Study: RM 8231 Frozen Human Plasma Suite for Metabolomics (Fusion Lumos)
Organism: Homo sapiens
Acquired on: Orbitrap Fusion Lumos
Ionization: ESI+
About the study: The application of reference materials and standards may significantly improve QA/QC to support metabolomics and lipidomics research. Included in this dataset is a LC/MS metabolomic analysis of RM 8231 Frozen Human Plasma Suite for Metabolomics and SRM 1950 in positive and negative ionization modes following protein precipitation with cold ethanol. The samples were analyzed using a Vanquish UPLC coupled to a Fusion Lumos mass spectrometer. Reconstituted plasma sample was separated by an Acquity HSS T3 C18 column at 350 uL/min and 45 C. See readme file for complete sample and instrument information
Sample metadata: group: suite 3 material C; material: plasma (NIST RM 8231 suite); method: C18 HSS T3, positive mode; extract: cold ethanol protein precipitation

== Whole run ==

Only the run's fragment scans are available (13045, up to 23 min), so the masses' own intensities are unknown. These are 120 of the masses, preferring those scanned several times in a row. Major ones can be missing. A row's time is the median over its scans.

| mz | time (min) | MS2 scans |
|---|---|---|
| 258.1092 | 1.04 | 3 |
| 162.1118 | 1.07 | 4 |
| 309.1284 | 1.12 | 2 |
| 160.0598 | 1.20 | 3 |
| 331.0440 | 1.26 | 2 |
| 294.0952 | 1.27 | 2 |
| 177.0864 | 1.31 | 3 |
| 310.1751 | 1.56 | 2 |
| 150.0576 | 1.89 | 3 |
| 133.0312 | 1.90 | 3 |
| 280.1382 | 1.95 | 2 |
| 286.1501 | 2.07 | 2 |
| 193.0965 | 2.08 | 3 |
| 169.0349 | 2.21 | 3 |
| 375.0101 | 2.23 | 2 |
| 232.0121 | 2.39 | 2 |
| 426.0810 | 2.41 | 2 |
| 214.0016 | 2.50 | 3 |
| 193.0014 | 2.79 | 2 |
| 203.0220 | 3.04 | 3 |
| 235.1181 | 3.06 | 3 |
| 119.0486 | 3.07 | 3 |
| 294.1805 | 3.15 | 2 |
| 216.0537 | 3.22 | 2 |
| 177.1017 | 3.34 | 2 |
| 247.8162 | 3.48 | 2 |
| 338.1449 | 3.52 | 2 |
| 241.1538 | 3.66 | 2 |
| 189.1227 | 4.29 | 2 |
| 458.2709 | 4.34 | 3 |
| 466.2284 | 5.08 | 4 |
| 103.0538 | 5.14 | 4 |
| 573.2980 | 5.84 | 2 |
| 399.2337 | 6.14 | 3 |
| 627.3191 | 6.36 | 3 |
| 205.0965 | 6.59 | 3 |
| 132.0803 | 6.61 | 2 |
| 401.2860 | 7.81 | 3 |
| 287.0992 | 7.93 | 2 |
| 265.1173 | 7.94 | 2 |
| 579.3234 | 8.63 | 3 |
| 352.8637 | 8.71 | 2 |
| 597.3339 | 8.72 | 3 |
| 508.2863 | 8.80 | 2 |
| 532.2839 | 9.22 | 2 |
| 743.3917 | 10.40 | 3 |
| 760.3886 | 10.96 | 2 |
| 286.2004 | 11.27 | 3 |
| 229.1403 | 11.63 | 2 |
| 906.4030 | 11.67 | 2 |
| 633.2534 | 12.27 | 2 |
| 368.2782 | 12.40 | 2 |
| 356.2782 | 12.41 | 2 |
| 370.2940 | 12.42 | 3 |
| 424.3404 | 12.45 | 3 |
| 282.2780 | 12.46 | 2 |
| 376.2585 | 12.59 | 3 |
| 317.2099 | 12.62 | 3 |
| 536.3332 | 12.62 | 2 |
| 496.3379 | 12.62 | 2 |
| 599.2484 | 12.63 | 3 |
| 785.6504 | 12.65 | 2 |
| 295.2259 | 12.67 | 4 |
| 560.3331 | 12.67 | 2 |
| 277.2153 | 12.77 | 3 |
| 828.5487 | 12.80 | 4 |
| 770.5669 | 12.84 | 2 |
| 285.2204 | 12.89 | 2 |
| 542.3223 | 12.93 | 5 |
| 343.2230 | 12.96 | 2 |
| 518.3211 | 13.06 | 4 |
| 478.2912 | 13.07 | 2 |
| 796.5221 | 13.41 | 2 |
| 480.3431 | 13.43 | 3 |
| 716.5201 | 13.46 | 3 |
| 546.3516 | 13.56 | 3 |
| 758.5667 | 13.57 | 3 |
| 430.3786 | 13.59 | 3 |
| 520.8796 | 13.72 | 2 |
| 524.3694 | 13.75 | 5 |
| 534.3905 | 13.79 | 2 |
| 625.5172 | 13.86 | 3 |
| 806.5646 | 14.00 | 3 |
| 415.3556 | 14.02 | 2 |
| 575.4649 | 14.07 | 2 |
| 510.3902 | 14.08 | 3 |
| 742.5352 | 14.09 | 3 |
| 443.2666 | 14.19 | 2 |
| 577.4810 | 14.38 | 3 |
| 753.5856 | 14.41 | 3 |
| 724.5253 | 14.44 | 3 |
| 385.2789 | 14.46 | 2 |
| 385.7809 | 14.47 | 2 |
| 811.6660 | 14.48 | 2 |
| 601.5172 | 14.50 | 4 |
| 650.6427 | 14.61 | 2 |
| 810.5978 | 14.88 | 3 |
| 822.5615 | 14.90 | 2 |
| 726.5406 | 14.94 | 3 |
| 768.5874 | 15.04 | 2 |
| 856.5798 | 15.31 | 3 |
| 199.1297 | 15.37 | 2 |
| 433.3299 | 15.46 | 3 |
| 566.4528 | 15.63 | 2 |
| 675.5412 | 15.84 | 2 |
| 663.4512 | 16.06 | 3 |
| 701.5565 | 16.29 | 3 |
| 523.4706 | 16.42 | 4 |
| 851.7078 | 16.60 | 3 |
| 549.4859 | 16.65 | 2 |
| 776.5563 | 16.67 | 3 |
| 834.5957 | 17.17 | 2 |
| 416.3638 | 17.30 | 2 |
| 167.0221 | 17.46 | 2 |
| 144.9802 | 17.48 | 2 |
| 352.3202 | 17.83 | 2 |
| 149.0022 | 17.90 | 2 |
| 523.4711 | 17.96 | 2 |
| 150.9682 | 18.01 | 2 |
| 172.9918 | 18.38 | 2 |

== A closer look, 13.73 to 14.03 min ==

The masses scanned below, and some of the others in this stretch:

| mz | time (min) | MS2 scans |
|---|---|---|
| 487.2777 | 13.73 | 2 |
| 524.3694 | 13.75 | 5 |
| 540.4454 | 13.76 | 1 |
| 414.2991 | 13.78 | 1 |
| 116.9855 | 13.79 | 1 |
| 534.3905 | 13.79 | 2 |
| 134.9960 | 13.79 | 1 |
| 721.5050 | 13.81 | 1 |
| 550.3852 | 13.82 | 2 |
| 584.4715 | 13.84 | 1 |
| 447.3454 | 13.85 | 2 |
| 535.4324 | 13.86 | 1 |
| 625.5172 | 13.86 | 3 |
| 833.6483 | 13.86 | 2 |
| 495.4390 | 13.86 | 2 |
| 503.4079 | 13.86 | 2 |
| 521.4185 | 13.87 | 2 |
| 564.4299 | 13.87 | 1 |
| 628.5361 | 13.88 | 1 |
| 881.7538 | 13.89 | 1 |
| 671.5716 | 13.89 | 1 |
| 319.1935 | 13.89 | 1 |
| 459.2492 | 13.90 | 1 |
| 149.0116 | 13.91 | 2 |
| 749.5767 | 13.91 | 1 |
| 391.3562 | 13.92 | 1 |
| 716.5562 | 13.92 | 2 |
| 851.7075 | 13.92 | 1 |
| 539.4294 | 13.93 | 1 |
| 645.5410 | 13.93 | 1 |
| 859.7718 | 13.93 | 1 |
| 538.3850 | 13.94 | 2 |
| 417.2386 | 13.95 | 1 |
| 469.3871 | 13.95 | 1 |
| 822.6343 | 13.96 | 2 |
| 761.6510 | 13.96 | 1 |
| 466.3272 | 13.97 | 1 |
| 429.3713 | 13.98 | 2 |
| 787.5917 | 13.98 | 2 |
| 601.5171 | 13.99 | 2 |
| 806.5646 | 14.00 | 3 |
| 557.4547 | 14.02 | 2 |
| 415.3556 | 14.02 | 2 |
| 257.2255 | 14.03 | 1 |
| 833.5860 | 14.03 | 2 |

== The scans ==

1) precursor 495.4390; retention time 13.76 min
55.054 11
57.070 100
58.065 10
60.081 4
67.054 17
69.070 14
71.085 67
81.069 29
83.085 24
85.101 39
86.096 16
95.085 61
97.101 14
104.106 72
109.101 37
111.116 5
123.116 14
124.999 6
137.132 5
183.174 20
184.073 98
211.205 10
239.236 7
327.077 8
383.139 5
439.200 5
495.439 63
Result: By mass alone: 137.132 C10H17+, 123.116 C9H15+, 111.116 C8H15+, 109.101 C8H13+, 104.106 C5H14NO+, 97.101 C7H13+, 95.085 C7H11+, 86.096 C5H12N+, 85.101 C6H13+, 83.085 C6H11+, 81.069 C6H9+, 71.085 C5H11+, 69.070 C5H9+, 67.054 C5H7+, 58.065 C3H8N+, 57.070 C4H9+, 55.054 C4H7+. Possible markers: 104.106 (choline).

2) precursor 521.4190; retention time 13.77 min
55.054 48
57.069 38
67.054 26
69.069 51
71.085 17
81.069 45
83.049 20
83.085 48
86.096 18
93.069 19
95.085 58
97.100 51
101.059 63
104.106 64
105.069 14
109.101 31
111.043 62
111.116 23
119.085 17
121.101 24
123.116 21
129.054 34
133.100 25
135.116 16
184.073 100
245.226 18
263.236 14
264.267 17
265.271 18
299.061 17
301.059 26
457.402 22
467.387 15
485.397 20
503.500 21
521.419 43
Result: Precursor loses 2 H2O to 485.397, CH2O2 + H2O to 457.402. By mass alone: 135.116 C10H15+, 133.100 C10H13+, 129.054 C6H9O3+, 123.116 C9H15+, 121.101 C9H13+, 119.085 C9H11+, 111.116 C8H15+, 111.043 C6H7O2+, 109.101 C8H13+, 105.069 C8H9+, 104.106 C5H14NO+, 101.059 C5H9O2+, 97.100 C7H13+, 95.085 C7H11+, 93.069 C7H9+, 86.096 C5H12N+, 83.085 C6H11+, 83.049 C5H7O+, 81.069 C6H9+, 71.085 C5H11+, 69.069 C5H9+, 67.054 C5H7+, 57.069 C4H9+, 55.054 C4H7+. Possible markers: 104.106 (choline).

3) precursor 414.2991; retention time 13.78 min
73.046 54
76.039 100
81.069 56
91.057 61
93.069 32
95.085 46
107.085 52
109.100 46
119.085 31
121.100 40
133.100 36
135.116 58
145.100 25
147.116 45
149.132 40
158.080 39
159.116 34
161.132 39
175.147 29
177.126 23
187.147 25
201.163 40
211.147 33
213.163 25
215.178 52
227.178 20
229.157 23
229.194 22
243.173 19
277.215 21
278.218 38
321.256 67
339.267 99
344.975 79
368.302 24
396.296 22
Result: Tentatively glycodeoxycholic acid, CC(CCC(=O)NCC(=O)O)C1CCC2C3CCC4CC(O)CCC4(C)C3CC(O)C12C (C26H43NO5, [M+H-2H2O]+). Confidence 0.60. Class: Steroids and steroid derivatives.
Ranked candidates for C26H43NO5 [M+H-2H2O]+:
  glycodeoxycholic acid, CC(CCC(=O)NCC(=O)O)C1CCC2C3CCC4CC(O)CCC4(C)C3CC(O)C12C: 0.60
  Glycoursodeoxycholic acid, CC(CCC(=O)NCC(=O)O)C1CCC2C3C(O)CC4CC(O)CCC4(C)C3CCC12C: 0.05
  not listed: 0.35
Fragment ions:
  m/z 339.267 C24H35O+ loss of C2H5NO2
  m/z 321.256 C24H33+ loss of C2H7NO3
  m/z 277.215 C18H29O2+
  m/z 243.173 C17H23O+
  m/z 229.194 C17H25+
  m/z 229.157 C16H21O+
  m/z 227.178 C17H23+
  m/z 215.178 C16H23+
  m/z 213.163 C16H21+
  m/z 211.147 C16H19+
  m/z 201.163 C15H21+
  m/z 187.147 C14H19+
  m/z 177.126 C12H17O+
  m/z 175.147 C13H19+
  m/z 161.132 C12H17+
  m/z 159.116 C12H15+
  m/z 158.080 C7H12NO3+
  m/z 149.132 C11H17+
  m/z 147.116 C11H15+
  m/z 145.100 C11H13+
  m/z 135.116 C10H15+
  m/z 133.100 C10H13+
  m/z 121.100 C9H13+
  m/z 119.085 C9H11+
  m/z 109.100 C8H13+
  m/z 107.085 C8H11+
  m/z 95.085 C7H11+
  m/z 93.069 C7H9+
  m/z 81.069 C6H9+
  m/z 76.039 C2H6NO2+

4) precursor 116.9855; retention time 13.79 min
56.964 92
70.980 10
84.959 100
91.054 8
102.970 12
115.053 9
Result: Likely inorganic or metal-containing ion. Confidence 0.80.

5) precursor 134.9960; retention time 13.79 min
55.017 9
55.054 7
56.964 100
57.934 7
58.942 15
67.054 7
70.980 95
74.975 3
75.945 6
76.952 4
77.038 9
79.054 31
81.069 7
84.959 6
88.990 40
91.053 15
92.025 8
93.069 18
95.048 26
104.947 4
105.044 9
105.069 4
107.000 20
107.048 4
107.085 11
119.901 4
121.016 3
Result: Likely calcium adduct ion: CaC2H7O4+. Confidence 0.93.

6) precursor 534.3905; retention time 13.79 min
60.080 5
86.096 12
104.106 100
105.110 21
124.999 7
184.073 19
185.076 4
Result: A weak lead: LPC O-20:2, C28H56NO6P, [M+H]+. Confidence 0.50.
Fragment ions:
  m/z 184.073 C5H15NO4P+
  m/z 124.999 C2H6O4P+
  m/z 104.106 C5H14NO+
  m/z 86.096 C5H12N+
  m/z 60.080 C3H10N+

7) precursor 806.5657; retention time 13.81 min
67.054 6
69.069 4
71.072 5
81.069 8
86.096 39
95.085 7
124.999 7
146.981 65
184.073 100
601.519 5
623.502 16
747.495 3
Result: Tentative composition C44H82NNaO8P+. Confidence 0.60. Class: Glycerophospholipids.
Fragment ions:
  m/z 146.981 C2H5NaO4P+
  m/z 95.085 C7H11+
  m/z 86.096 C5H12N+
  m/z 81.069 C6H9+
  m/z 67.054 C5H7+

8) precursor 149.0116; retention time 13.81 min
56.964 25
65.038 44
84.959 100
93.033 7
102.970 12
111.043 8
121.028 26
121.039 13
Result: Likely calcium adduct ion: CaC3H9O4+. This scan alone may not settle the call. Confidence 0.94.

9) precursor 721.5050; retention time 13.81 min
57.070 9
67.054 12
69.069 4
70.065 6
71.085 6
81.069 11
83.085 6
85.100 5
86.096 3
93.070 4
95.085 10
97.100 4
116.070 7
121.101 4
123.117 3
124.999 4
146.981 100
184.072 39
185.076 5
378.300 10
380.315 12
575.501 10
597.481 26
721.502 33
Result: By mass alone: 116.070 C5H10NO2+, 95.085 C7H11+, 85.100 C6H13+, 83.085 C6H11+, 81.069 C6H9+, 71.085 C5H11+, 70.065 C4H8N+, 67.054 C5H7+, 57.070 C4H9+.

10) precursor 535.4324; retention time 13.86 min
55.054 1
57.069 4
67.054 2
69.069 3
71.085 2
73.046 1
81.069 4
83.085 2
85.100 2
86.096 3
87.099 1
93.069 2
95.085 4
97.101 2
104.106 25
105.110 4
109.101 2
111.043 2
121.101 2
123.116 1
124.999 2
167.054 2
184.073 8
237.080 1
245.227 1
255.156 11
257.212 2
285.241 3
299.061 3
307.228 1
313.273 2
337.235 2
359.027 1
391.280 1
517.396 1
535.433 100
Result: By mass alone: 121.101 C9H13+, 111.043 C6H7O2+, 109.101 C8H13+, 104.106 C5H14NO+, 97.101 C7H13+, 95.085 C7H11+, 93.069 C7H9+, 86.096 C5H12N+, 85.100 C6H13+, 83.085 C6H11+, 81.069 C6H9+, 71.085 C5H11+, 69.069 C5H9+, 67.054 C5H7+, 57.069 C4H9+, 55.054 C4H7+. Possible markers: 104.106 (choline).

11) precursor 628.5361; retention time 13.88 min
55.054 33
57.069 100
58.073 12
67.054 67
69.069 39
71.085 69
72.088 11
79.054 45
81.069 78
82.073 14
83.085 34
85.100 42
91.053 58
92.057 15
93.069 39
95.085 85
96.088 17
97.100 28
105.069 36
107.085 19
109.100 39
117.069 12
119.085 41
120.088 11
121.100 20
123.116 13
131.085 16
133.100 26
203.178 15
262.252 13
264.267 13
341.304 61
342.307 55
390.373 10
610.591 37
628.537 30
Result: By mass alone: 133.100 C10H13+, 131.085 C10H11+, 123.116 C9H15+, 121.100 C9H13+, 119.085 C9H11+, 117.069 C9H9+, 109.100 C8H13+, 107.085 C8H11+, 105.069 C8H9+, 97.100 C7H13+, 95.085 C7H11+, 93.069 C7H9+, 91.053 C7H7+, 85.100 C6H13+, 83.085 C6H11+, 81.069 C6H9+, 79.054 C6H7+, 71.085 C5H11+, 69.069 C5H9+, 67.054 C5H7+, 57.069 C4H9+, 55.054 C4H7+. Possible markers: 91.053 (benzyl or tropylium).

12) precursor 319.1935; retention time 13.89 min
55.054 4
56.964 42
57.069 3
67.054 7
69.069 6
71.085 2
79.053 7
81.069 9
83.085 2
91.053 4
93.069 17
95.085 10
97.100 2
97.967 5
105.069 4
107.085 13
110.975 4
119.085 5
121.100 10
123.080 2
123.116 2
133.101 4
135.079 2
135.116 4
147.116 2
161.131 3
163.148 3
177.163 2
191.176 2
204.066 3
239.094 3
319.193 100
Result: By mass alone: 161.131 C12H17+, 135.116 C10H15+, 133.101 C10H13+, 121.100 C9H13+, 119.085 C9H11+, 107.085 C8H11+, 105.069 C8H9+, 97.100 C7H13+, 95.085 C7H11+, 93.069 C7H9+, 91.053 C7H7+, 83.085 C6H11+, 81.069 C6H9+, 79.053 C6H7+, 71.085 C5H11+, 69.069 C5H9+, 67.054 C5H7+, 57.069 C4H9+, 55.054 C4H7+.

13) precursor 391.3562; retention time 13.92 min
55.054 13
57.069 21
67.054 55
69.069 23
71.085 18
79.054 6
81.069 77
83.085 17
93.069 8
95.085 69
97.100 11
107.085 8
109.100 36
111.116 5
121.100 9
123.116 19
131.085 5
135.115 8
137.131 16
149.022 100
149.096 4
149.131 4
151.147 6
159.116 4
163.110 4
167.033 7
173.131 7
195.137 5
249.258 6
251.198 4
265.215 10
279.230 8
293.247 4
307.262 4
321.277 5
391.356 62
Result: Ion formula C26H47O2+; adduct and structure open. Confidence 0.98. Class: Fatty Acyls.
Fragment ions:
  m/z 391.356 precursor
  m/z 321.277 C21H37O2+ loss of C5H10
  m/z 293.247 C19H33O2+ loss of C7H14
  m/z 279.230 C18H31O2+
  m/z 265.215 C17H29O2+
  m/z 195.137 C12H19O2+
  m/z 173.131 C13H17+
  m/z 163.110 C11H15O+
  m/z 151.147 C11H19+
  m/z 149.131 C11H17+
  m/z 149.096 C10H13O+
  m/z 137.131 C10H17+
  m/z 135.115 C10H15+
  m/z 131.085 C10H11+
  m/z 123.116 C9H15+
  m/z 121.100 C9H13+
  m/z 111.116 C8H15+
  m/z 109.100 C8H13+
  m/z 107.085 C8H11+
  m/z 97.100 C7H13+
  m/z 95.085 C7H11+
  m/z 93.069 C7H9+
  m/z 83.085 C6H11+
  m/z 81.069 C6H9+
  m/z 79.054 C6H7+
  m/z 71.085 C5H11+
  m/z 69.069 C5H9+
  m/z 67.054 C5H7+
  m/z 57.069 C4H9+
  m/z 55.054 C4H7+

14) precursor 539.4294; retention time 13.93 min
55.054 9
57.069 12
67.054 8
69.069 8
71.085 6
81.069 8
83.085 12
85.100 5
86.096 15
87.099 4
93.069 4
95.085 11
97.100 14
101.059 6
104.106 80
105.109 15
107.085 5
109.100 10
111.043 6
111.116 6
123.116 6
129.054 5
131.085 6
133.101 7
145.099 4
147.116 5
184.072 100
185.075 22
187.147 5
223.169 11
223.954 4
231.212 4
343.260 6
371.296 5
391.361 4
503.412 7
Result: By mass alone: 147.116 C11H15+, 133.101 C10H13+, 131.085 C10H11+, 129.054 C6H9O3+, 123.116 C9H15+, 111.116 C8H15+, 111.043 C6H7O2+, 109.100 C8H13+, 104.106 C5H14NO+, 101.059 C5H9O2+, 97.100 C7H13+, 95.085 C7H11+, 86.096 C5H12N+, 83.085 C6H11+, 81.069 C6H9+, 71.085 C5H11+, 69.069 C5H9+, 67.054 C5H7+, 57.069 C4H9+, 55.054 C4H7+. Possible markers: 104.106 (choline).

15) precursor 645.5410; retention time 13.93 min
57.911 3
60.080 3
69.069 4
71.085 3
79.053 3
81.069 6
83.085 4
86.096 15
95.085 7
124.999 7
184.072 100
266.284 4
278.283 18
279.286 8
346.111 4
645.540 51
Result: By mass alone: 95.085 C7H11+, 86.096 C5H12N+, 81.069 C6H9+.

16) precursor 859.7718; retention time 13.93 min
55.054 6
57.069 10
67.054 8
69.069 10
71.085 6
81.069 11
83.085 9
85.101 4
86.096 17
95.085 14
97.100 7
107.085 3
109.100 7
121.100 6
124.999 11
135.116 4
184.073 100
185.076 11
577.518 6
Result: By mass alone: 121.100 C9H13+, 109.100 C8H13+, 97.100 C7H13+, 95.085 C7H11+, 86.096 C5H12N+, 83.085 C6H11+, 81.069 C6H9+, 71.085 C5H11+, 69.069 C5H9+, 67.054 C5H7+, 57.069 C4H9+, 55.054 C4H7+.

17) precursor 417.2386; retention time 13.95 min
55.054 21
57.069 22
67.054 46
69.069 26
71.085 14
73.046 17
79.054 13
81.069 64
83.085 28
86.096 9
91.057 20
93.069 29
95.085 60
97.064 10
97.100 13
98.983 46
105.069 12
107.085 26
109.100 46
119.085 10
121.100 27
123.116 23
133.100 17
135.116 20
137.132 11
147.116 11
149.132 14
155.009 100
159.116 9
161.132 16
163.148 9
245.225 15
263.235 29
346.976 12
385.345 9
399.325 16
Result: Tentative composition C21H38O6P+. Confidence 0.64.
Ranked candidates for C21H37O6P [M+H]+:
  CPA(18:2(9Z,12Z)/0:0), CCCCCC=CCC=CCCCCCCCC(=O)OCC1COP(=O)(O)O1: 0.31
  not listed: 0.69
Fragment ions:
  m/z 263.235 C18H31O+
  m/z 245.225 C18H29+
  m/z 163.148 C12H19+
  m/z 161.132 C12H17+
  m/z 159.116 C12H15+
  m/z 155.009 C3H8O5P+
  m/z 149.132 C11H17+
  m/z 147.116 C11H15+
  m/z 137.132 C10H17+
  m/z 135.116 C10H15+
  m/z 133.100 C10H13+
  m/z 123.116 C9H15+
  m/z 121.100 C9H13+
  m/z 119.085 C9H11+
  m/z 109.100 C8H13+
  m/z 107.085 C8H11+
  m/z 105.069 C8H9+
  m/z 98.983 H4O4P+
  m/z 97.100 C7H13+
  m/z 97.064 C6H9O+
  m/z 95.085 C7H11+
  m/z 93.069 C7H9+
  m/z 83.085 C6H11+
  m/z 81.069 C6H9+
  m/z 79.054 C6H7+
  m/z 71.085 C5H11+
  m/z 69.069 C5H9+
  m/z 67.054 C5H7+
  m/z 57.069 C4H9+
  m/z 55.054 C4H7+

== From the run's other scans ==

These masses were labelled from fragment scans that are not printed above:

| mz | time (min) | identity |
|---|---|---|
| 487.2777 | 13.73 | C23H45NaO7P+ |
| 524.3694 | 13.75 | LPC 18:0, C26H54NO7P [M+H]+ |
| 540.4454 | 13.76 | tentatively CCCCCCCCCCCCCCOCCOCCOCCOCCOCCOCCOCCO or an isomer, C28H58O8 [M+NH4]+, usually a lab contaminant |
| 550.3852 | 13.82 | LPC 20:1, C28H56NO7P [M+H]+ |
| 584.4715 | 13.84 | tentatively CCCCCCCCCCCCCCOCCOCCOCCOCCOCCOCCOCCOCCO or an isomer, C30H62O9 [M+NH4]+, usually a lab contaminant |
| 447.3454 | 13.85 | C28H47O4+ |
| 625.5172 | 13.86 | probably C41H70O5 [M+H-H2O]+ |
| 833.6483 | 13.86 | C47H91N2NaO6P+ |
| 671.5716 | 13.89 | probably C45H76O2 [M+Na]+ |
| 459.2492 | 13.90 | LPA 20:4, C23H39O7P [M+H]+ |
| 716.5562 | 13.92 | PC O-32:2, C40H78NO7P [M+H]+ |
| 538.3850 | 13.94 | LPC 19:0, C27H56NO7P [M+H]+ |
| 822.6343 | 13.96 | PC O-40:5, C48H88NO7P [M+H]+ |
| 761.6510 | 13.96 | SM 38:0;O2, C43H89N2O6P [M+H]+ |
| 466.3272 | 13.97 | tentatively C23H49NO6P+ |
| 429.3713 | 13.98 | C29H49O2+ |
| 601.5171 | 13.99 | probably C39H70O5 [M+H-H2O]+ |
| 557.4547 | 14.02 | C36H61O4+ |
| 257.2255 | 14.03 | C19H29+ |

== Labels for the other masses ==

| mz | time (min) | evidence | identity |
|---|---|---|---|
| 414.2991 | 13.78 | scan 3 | tentatively glycodeoxycholic acid, C26H43NO5 [M+H-2H2O]+ |
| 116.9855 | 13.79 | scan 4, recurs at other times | probably an inorganic or metal-containing ion (perhaps background, or a peak's tail) |
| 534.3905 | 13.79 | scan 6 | tentatively LPC O-20:2, C28H56NO6P [M+H]+ |
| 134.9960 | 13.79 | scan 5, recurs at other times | probably a calcium adduct ion (perhaps background, or a peak's tail) |
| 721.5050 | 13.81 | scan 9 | not assigned |
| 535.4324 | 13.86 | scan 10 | not assigned |
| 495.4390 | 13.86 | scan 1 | not assigned |
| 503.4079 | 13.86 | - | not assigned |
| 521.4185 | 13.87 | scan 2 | not assigned |
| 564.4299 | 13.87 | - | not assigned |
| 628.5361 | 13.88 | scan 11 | not assigned |
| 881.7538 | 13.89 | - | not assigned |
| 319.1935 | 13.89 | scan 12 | not assigned |
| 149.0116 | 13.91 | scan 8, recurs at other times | probably a calcium adduct ion (perhaps background, or a peak's tail) |
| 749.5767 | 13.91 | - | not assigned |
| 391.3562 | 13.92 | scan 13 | C26H47O2+ |
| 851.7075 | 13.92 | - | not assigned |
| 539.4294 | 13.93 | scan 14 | not assigned |
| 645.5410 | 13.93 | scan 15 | not assigned |
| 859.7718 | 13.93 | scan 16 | not assigned |
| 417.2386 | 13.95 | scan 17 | tentatively C21H38O6P+ |
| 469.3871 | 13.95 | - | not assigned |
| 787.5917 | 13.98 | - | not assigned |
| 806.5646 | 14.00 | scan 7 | tentatively C44H82NNaO8P+ |
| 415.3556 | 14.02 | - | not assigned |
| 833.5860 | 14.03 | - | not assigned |